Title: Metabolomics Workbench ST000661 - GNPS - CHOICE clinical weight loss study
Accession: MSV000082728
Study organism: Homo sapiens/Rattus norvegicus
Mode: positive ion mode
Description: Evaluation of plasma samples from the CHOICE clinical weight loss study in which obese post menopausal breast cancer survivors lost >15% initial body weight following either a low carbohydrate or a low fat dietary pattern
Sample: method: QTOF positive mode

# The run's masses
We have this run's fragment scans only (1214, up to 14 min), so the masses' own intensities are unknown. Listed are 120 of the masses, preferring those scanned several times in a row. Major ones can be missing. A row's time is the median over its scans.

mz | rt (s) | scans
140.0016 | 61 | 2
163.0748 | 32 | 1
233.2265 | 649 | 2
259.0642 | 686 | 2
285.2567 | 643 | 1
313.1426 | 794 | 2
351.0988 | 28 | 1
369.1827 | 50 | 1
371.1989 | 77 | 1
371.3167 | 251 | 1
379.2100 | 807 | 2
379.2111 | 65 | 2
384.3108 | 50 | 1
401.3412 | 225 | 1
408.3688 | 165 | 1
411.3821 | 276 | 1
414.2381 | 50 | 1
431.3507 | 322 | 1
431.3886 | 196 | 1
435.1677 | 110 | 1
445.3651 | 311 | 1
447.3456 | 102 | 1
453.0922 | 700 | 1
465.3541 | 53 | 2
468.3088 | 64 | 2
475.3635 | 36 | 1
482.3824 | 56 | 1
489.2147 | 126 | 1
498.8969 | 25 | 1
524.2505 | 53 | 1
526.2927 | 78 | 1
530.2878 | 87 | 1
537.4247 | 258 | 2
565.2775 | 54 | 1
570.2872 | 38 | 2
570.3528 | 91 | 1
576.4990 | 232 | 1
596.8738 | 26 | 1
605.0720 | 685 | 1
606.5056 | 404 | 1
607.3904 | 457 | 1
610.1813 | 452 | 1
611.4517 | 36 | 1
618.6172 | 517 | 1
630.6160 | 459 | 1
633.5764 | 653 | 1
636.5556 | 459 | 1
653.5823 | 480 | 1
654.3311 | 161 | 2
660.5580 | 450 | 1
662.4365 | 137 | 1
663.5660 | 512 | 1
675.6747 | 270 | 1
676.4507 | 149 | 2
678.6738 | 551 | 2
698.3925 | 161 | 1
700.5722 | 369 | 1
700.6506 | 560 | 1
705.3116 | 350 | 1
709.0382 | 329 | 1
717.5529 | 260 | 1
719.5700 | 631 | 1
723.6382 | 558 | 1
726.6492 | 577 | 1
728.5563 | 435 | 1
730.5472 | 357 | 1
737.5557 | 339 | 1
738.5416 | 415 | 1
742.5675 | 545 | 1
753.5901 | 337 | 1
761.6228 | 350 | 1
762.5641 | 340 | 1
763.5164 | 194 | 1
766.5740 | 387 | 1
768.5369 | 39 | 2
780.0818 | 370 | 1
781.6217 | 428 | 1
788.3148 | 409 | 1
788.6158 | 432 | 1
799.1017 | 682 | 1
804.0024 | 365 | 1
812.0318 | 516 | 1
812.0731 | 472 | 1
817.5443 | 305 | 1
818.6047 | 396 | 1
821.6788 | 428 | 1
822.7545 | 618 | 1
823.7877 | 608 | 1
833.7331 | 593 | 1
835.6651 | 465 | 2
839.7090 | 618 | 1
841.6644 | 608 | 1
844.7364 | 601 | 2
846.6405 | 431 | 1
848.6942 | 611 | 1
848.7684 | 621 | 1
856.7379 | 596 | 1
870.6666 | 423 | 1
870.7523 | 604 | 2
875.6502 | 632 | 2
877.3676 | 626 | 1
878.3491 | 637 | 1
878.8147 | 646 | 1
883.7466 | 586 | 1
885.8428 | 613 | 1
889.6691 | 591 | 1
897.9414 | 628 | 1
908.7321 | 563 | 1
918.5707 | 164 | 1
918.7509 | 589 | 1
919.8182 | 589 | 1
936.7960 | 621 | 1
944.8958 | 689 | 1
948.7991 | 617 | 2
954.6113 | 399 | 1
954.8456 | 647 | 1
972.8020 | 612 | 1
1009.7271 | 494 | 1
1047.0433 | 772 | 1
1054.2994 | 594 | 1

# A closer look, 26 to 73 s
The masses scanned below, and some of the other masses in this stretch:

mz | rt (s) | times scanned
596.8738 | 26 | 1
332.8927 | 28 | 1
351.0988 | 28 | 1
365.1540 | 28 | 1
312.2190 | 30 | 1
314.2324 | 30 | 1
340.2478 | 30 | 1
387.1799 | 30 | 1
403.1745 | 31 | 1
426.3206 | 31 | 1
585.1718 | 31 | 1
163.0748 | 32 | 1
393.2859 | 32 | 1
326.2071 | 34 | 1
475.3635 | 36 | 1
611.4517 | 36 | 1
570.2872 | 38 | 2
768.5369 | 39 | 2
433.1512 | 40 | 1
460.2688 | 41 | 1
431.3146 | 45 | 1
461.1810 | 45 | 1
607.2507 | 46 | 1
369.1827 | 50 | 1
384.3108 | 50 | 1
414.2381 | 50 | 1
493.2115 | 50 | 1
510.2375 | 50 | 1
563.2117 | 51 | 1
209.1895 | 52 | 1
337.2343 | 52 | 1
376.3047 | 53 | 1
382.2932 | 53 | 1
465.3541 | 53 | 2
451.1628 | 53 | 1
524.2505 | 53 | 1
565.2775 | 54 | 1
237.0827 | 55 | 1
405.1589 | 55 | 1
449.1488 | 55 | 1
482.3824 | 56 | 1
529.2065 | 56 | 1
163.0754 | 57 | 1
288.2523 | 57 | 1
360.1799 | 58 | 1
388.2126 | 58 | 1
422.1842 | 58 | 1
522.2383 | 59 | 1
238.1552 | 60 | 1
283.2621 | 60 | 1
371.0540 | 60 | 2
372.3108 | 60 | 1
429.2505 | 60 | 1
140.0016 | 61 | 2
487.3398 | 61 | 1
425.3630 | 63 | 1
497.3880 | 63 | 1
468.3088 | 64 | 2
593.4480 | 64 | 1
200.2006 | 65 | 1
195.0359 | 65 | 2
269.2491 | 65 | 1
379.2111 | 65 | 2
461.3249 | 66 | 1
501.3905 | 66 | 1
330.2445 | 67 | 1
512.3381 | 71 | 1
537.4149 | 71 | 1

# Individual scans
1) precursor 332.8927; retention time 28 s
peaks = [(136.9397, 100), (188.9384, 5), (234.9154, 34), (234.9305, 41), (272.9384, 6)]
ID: Reads as inorganic or metal-containing ion.

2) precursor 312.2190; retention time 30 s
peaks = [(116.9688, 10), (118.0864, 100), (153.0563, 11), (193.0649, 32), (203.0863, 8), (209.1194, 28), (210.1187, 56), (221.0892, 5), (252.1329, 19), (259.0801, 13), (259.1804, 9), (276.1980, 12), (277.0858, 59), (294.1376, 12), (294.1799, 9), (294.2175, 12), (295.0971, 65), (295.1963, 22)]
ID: Mass differences fit 2 H2O to 276.1980. By mass alone: 118.0864 C5H12NO2+.

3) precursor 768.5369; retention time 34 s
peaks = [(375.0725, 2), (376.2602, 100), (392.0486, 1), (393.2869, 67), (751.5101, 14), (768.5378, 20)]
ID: Mass differences fit NH3 to 751.5101. Tentatively CC(C)(C)C(=O)Nc1cc(NC(=O)C(C)(C)C)cc(NC(=O)C(C)(C)C)c1 (C21H33N3O3, [2M+NH4]+). Class: Benzene and substituted derivatives. This ion alone may not settle the call.

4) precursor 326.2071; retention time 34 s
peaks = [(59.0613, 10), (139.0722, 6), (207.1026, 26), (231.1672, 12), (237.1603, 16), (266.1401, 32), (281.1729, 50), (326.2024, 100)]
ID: Candidate ion formulas, none certain: C16H28N3O4+ 0.77. Top candidate: [M+H]+ of C16H27N3O4. Under C16H28N3O4+: assigned ions: 266.1401 C14H20NO4+, 207.1026 C12H15O3+.

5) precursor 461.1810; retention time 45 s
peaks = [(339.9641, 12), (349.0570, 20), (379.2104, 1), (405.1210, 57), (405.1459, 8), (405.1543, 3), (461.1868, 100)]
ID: Mass differences fit C4H8 to 405.1210. Candidate ion formulas, none certain: C25H25N4O5+ 0.11.

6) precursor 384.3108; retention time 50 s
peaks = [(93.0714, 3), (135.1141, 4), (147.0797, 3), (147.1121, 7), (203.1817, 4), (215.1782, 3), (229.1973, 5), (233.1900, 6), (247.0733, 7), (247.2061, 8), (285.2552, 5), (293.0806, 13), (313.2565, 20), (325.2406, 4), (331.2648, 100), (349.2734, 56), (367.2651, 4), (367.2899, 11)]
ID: Mass differences fit H2O + NH3 to 349.2734. Tentative composition C22H42NO4+. This scan alone may not settle the call.

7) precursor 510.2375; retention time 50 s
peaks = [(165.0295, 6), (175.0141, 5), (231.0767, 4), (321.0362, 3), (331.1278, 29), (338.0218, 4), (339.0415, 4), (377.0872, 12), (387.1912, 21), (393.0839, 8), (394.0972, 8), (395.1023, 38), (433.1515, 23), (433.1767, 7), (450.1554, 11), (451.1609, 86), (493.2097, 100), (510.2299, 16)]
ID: Tentative composition C22H42NO8P2+. This scan alone may not settle the call.

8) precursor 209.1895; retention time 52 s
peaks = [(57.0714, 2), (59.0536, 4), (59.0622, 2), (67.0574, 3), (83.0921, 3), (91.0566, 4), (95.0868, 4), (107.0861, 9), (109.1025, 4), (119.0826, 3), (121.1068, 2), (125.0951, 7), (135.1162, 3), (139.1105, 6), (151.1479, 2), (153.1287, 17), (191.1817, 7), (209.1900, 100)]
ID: Assigned product ions: 151.1479 C11H19+, 135.1162 C10H15+, 107.0861 C8H11+. Ion C14H25O+, likely [M+H]+ of C14H24O; structure open.

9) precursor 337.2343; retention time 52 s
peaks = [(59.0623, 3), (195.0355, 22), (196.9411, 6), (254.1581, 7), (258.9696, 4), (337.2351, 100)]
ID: Tentative composition C18H34NaO4+. This ion alone may not settle the call.

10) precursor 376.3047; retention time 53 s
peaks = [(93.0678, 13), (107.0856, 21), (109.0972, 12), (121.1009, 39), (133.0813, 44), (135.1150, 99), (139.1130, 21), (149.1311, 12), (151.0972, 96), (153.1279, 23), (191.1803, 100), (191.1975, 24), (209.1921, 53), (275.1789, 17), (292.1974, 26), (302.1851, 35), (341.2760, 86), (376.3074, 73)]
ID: The ion is C20H42NO5+. This scan alone may not settle the call.

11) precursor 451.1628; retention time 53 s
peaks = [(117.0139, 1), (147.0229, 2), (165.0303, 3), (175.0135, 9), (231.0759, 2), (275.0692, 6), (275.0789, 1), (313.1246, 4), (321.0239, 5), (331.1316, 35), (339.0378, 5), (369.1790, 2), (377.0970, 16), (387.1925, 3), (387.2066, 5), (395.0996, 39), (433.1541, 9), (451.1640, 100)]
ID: Mass differences fit H2O to 433.1541, C4H8 to 395.0996.

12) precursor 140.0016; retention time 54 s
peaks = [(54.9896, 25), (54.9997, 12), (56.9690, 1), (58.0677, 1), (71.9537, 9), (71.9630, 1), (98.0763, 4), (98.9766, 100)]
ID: Reads as inorganic or metal-containing ion.

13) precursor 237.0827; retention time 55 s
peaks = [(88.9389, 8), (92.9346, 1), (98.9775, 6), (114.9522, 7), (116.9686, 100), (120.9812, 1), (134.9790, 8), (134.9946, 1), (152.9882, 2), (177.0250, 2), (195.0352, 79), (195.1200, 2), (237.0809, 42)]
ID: Reads as inorganic or metal-containing ion.

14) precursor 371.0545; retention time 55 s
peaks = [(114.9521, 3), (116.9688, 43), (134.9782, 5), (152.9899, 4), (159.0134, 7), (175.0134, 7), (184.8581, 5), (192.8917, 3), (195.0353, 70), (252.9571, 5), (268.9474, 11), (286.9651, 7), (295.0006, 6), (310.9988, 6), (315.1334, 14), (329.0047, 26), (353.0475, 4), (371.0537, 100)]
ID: Reads as metal adduct ion.

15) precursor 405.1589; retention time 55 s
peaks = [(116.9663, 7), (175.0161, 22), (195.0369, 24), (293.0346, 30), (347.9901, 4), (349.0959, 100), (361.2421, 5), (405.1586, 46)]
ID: Mass differences fit C4H8 to 349.0959. Candidate ion formulas, none certain: C18H31O6P2+ 0.19.

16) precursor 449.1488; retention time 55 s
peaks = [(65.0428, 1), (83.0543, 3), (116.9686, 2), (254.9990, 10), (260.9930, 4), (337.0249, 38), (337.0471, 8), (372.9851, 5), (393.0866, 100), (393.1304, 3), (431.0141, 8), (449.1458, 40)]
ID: Mass differences fit C4H8 to 393.0866.

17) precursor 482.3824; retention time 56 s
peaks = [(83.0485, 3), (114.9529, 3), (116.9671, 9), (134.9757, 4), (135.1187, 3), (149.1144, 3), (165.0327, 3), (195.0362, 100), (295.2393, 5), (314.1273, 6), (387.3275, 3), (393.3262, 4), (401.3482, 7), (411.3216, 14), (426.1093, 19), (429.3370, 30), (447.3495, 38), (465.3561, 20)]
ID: Mass differences fit NH3 to 465.3561. Tentative composition C28H52NO5+. This scan alone may not settle the call.

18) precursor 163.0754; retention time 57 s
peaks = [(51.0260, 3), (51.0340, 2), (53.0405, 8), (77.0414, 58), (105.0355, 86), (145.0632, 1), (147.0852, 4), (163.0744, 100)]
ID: The ion is C10H11O2+. This scan alone may not settle the call. Some main peaks are unassigned, so the spectrum may be mixed.

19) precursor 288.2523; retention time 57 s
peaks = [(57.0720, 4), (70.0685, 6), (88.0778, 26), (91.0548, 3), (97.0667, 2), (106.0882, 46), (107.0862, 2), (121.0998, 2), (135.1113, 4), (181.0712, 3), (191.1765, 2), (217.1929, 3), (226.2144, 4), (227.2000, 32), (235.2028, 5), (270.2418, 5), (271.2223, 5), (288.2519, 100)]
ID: Mass differences fit H2O to 270.2418. The ion is C16H34NO3+. This scan alone may not settle the call.

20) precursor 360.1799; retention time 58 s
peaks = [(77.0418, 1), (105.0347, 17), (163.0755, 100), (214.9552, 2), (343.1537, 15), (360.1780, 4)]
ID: Mass differences fit NH3 to 343.1537. Assigned ions: 343.1537 C20H23O5+, 163.0755 C10H11O2+. Tentatively Di(propylene glycol) dibenzoate, CC(COCC(C)OC(=O)c1ccccc1)OC(=O)c1ccccc1 or a related isomer (C20H22O5, [M+NH4]+).
Chance of each structure for C20H22O5 [M+NH4]+: Di(propylene glycol) dibenzoate, CC(COCC(C)OC(=O)c1ccccc1)OC(=O)c1ccccc1, p=40%; 3-(3-benzoyloxypropoxy)propyl benzoate, O=C(OCCCOCCCOC(=O)c1ccccc1)c1ccccc1, p=8%; 2-(2-benzoyloxypropoxy)propyl benzoate, CC(COC(=O)c1ccccc1)OCC(C)OC(=O)c1ccccc1, p=4%; 2-(1-benzoyloxypropan-2-yloxy)propyl benzoate, CC(COC(=O)c1ccccc1)OC(C)COC(=O)c1ccccc1, p=3%; other, p=45%

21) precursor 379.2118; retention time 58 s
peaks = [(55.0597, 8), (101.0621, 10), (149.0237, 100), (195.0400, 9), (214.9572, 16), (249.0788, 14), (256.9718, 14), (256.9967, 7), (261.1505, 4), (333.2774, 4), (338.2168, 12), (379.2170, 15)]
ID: Ion C21H31O6+, likely [M+H]+ of C21H30O6; structure open. This scan alone may not settle the call.

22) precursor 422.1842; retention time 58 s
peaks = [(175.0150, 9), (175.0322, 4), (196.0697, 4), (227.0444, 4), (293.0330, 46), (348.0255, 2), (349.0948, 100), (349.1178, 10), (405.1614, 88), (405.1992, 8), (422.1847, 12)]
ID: Candidate ion formulas, none certain: C18H34NO6P2+ 0.33.

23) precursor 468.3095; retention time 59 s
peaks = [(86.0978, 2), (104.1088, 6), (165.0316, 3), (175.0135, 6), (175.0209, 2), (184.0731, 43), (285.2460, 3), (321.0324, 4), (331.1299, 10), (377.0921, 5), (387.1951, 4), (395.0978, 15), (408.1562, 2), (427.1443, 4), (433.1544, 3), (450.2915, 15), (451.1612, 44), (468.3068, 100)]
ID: Tentative composition C22H47NO7P+. This scan alone may not settle the call.

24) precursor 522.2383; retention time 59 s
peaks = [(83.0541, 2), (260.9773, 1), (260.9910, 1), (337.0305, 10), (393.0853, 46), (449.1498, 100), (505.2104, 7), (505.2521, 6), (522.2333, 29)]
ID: Candidate ion formulas, none certain: C32H32N3O4+ 0.60; C23H40NO10S+ 0.12. Top candidate: [M+H]+ of C32H31N3O4. Under C32H32N3O4+: assigned product ions: 505.2104 C32H29N2O4+, 449.1498 C28H21N2O4+, 393.0853 C24H13N2O4+.

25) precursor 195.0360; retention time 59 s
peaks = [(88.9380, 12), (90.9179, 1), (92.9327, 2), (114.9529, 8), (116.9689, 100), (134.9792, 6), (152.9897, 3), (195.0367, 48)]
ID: Reads as inorganic or metal-containing ion.

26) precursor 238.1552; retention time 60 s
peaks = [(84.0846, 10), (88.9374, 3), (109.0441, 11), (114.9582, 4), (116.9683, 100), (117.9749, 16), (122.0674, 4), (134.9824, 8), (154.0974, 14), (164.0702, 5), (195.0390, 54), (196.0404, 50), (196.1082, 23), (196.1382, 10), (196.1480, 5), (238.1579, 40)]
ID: Mass differences fit C3H6 to 196.1082. By mass alone: 154.0974 C7H12N3O+.

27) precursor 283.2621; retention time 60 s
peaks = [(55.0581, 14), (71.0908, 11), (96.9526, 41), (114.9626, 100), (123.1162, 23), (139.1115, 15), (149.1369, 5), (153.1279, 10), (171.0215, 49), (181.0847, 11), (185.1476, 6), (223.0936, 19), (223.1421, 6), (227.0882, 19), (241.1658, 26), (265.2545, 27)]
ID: Fragment formulas: 153.1279 C10H17O+, 139.1115 C9H15O+, 123.1162 C9H15+. Tentative composition C18H35O2+. Some main peaks are unassigned, so the spectrum may be mixed.

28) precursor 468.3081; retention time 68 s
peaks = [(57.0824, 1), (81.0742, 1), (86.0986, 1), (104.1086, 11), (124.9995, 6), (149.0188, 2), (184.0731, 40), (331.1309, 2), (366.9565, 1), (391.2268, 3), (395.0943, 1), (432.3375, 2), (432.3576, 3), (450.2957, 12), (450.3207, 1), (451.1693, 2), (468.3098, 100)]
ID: Peaks explained: 391.2268 C19H36O6P+, 184.0731 C5H15NO4P+, 124.9995 C2H6O4P+. [M+H]+ of LPC 14:0, C22H46NO7P (rule-based lipid annotation). The spectrum gives chain length, not branching or attachment site.

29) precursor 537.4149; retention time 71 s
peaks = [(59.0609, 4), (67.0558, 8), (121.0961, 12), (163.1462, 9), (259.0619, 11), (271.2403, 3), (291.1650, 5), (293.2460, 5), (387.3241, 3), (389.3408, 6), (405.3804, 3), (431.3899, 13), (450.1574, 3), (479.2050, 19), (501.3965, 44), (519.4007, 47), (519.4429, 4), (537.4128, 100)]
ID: Mass differences fit 2 H2O to 501.3965. Assigned ions: 501.3965 C32H53O4+, 431.3899 C29H51O2+, 389.3408 C26H45O2+, 387.3241 C26H43O2+. Tentative composition C32H57O6+.

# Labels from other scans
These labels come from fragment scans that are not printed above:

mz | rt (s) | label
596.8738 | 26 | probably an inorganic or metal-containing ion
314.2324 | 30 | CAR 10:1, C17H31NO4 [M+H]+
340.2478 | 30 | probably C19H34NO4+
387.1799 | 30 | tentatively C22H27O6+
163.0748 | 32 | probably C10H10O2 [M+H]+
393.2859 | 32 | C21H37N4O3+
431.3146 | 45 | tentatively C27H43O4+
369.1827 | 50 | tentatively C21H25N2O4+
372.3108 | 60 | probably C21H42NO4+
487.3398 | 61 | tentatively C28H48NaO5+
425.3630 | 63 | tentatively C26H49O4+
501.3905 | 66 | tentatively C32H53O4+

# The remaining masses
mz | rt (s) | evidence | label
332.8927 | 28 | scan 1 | probably an inorganic or metal-containing ion
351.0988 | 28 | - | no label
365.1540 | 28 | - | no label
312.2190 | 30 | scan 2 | no label
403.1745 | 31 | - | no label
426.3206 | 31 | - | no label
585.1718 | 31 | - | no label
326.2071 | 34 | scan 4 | no label
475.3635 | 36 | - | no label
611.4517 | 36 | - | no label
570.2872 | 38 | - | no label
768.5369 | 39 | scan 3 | tentatively CC(C)(C)C(=O)Nc1cc(NC(=O)C(C)(C)C)cc(NC(=O)C(C)(C)C)c1, C21H33N3O3 [2M+NH4]+, usually a lab contaminant
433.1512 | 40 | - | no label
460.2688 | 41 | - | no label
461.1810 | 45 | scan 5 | no label
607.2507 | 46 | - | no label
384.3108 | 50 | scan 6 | tentatively C22H42NO4+
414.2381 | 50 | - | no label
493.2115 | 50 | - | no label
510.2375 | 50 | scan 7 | tentatively C22H42NO8P2+
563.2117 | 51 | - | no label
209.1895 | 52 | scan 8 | probably C14H24O [M+H]+
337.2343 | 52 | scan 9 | tentatively C18H34NaO4+
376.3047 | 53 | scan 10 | probably C20H42NO5+
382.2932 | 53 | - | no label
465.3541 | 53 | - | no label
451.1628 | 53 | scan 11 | no label
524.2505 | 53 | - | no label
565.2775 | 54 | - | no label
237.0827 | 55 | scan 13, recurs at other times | probably an inorganic or metal-containing ion (perhaps background, or a peak's tail)
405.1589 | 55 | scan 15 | no label
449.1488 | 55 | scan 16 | no label
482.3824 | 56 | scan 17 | tentatively C28H52NO5+
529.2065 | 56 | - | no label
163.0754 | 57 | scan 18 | probably C10H11O2+ (the spectrum may be mixed)
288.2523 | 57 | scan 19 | probably C16H34NO3+
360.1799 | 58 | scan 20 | tentatively Di(propylene glycol) dibenzoate or an isomer, C20H22O5 [M+NH4]+, usually a lab contaminant
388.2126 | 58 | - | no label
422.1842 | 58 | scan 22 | no label
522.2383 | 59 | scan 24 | no label
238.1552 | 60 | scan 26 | no label
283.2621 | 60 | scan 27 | tentatively C18H35O2+ (the spectrum may be mixed)
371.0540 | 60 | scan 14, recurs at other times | probably a metal adduct ion (perhaps background, or a peak's tail)
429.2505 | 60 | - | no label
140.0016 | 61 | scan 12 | probably an inorganic or metal-containing ion
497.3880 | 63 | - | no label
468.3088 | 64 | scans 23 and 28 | LPC 14:0, C22H46NO7P [M+H]+
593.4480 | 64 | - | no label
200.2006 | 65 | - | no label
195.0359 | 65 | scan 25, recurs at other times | probably an inorganic or metal-containing ion (perhaps background, or a peak's tail)
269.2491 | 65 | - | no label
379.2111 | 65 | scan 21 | probably C21H30O6 [M+H]+
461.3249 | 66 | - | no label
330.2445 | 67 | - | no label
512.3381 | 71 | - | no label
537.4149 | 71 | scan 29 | tentatively C32H57O6+